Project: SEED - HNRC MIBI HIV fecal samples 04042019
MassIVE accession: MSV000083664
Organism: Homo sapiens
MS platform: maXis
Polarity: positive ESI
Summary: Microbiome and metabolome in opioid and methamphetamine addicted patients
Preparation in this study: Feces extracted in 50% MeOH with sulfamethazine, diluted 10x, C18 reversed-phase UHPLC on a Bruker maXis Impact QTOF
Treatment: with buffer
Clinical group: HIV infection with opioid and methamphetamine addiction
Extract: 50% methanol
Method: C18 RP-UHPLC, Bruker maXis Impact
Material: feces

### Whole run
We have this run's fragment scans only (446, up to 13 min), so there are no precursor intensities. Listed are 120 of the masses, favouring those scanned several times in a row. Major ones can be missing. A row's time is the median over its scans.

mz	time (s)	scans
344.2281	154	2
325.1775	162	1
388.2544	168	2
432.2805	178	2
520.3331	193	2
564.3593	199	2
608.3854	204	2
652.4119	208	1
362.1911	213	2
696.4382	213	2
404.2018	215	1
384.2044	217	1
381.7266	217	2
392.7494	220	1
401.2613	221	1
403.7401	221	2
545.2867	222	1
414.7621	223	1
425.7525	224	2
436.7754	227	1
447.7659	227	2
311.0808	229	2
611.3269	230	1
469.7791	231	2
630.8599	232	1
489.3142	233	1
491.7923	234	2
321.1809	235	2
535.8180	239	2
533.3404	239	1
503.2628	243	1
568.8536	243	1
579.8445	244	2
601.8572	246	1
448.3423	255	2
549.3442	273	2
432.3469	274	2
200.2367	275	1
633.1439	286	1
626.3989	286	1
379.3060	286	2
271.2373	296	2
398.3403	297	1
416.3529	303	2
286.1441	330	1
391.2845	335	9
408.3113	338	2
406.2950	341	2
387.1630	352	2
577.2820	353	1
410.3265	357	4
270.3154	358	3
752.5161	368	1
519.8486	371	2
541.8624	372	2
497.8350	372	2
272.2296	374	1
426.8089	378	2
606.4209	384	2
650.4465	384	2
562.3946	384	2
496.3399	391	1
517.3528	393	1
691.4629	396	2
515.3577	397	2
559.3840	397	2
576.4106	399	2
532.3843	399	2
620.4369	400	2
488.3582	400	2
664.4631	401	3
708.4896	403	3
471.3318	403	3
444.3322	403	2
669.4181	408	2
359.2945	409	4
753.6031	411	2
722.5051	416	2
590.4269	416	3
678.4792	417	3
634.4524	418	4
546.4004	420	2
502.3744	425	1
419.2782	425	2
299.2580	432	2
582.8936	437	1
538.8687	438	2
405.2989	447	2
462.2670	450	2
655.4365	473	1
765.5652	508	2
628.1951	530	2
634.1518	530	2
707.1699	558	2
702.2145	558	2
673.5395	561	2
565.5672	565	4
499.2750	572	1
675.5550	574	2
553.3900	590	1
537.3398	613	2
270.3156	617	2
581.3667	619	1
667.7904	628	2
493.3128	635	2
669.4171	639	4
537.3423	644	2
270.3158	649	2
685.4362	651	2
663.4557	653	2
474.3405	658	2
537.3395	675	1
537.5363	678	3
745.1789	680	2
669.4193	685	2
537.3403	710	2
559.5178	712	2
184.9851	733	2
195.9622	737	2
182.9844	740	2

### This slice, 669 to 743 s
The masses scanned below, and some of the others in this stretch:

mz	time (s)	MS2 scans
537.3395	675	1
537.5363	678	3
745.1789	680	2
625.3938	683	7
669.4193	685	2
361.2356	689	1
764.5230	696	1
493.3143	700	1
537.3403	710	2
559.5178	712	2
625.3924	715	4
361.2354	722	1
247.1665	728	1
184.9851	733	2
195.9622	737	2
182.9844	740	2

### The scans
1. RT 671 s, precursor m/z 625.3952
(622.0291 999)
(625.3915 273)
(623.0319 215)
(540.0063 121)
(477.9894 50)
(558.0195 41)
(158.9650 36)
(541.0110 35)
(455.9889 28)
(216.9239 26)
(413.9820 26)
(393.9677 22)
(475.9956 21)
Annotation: Best ion formula, uncertain: C34H57O10+. This spectrum alone may not be enough to confirm it. Some main peaks are unassigned, so the spectrum may be mixed.

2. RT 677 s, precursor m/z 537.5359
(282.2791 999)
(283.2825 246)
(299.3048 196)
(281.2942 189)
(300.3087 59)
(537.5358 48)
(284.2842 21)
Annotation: Tentatively N-[2-(hexadecanoylamino)ethyl]hexadecanamide, CCCCCCCCCCCCCCCC(=O)NCCNC(=O)CCCCCCCCCCCCCCC or a related isomer (C34H68N2O2, [M+H]+). (p = 0.68).
Peaks:
m/z 537.5358 C34H69N2O2+ (precursor)
m/z 299.3048 C18H39N2O+
m/z 282.2791 C18H36NO+
m/z 281.2942 C18H37N2+

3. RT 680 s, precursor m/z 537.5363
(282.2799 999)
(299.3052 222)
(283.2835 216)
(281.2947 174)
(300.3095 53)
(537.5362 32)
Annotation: The ion is C34H69N2O2+. This scan alone may not settle the call.

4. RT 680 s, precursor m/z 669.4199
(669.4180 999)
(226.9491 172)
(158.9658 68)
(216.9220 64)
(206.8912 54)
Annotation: Best ion formula, uncertain: C34H62NaO11+. This ion alone may not settle the call.

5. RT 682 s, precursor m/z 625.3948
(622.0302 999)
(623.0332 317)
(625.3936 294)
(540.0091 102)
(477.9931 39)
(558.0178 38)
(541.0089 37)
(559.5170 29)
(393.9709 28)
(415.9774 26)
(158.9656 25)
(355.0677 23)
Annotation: Best ion formula, uncertain: C34H57O10+. This spectrum alone may not be enough to confirm it. Some main peaks are unassigned, so the spectrum may be mixed.

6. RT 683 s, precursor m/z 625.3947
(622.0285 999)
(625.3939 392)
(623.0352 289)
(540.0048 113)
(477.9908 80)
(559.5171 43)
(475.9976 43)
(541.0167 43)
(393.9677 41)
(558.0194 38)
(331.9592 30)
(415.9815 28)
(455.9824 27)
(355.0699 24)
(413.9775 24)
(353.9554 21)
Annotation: Best ion formula, uncertain: C32H58NaO10+. This ion alone may not settle the call. Some main peaks are unassigned, so the spectrum may be mixed.

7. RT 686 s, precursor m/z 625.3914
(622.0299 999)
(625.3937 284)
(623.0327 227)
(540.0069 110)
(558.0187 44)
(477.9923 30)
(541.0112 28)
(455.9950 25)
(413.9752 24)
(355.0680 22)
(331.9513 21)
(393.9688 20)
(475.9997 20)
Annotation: Best ion formula, uncertain: C32H58NaO10+. This ion alone may not settle the call. Some main peaks are unassigned, so the spectrum may be mixed.

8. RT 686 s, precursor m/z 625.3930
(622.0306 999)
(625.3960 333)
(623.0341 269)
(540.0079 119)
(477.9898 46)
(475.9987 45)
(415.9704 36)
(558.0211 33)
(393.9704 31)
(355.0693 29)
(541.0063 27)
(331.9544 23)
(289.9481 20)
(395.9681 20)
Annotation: The ion is C32H58NaO10+. This ion alone may not settle the call. Some main peaks are unassigned, so the spectrum may be mixed.

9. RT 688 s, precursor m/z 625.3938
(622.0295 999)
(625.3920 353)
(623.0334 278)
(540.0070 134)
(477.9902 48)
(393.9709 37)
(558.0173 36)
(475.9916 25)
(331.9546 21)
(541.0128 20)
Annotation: Best ion formula, uncertain: C32H58NaO10+. This ion alone may not settle the call. Some main peaks are unassigned, so the spectrum may be mixed.

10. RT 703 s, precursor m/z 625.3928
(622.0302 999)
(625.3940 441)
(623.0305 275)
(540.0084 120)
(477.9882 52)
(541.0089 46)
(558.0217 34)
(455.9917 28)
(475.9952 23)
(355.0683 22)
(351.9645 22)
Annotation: Best ion formula, uncertain: C32H58NaO10+. This ion alone may not settle the call. Some main peaks are unassigned, so the spectrum may be mixed.

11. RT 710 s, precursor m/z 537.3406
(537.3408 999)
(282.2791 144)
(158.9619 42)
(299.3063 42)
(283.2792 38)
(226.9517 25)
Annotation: Best ion formula, uncertain: C28H50NaO8+. This ion alone may not settle the call.

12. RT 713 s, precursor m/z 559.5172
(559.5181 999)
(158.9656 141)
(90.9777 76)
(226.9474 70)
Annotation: Likely inorganic or metal-containing ion. This scan alone may not settle the call. (p = 0.78)

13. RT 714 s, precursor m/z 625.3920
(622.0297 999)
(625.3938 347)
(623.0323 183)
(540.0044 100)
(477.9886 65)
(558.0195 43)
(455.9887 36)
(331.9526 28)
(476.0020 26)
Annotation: Best ion formula, uncertain: C32H58NaO10+. This ion alone may not settle the call. Some main peaks are unassigned, so the spectrum may be mixed.

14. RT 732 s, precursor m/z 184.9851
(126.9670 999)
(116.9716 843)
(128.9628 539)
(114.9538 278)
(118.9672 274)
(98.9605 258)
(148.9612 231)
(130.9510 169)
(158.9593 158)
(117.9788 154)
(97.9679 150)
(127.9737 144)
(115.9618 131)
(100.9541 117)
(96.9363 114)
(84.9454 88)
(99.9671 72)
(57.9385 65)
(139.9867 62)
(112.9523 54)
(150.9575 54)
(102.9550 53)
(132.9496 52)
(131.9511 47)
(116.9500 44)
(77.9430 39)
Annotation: Likely inorganic or metal-containing ion. (p = 0.80)

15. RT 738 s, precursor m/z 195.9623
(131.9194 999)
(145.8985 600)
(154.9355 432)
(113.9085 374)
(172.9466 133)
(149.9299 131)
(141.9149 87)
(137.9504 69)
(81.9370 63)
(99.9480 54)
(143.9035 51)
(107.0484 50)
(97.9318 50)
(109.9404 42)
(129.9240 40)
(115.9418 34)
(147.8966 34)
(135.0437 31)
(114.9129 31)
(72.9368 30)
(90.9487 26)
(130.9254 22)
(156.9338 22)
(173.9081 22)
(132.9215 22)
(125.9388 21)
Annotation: Likely inorganic or metal-containing ion. (p = 0.80)

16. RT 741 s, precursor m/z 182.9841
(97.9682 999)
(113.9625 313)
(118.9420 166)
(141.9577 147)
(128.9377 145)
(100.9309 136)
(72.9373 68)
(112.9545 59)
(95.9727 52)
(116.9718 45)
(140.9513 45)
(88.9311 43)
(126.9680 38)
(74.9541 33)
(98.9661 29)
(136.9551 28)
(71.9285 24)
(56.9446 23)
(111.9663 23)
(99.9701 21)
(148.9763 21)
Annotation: Likely inorganic or metal-containing ion. (p = 0.80)

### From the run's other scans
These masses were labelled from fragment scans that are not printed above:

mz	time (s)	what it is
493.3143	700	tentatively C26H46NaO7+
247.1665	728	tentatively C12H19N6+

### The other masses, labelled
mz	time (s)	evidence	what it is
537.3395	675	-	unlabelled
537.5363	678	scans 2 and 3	tentatively N-[2-(hexadecanoylamino)ethyl]hexadecanamide or an isomer, C34H68N2O2 [M+H]+, usually a lab contaminant
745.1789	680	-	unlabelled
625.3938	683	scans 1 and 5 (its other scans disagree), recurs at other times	tentatively C34H57O10+ (the spectrum may be mixed) (perhaps background, or a peak's tail)
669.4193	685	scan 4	tentatively C34H62NaO11+
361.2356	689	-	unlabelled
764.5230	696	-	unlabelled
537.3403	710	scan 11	tentatively C28H50NaO8+
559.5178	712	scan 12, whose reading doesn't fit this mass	unlabelled
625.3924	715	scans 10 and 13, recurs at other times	tentatively C32H58NaO10+ (the spectrum may be mixed) (perhaps background, or a peak's tail)
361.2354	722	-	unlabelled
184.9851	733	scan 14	probably an inorganic or metal-containing ion
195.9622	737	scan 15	probably an inorganic or metal-containing ion
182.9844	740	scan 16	probably an inorganic or metal-containing ion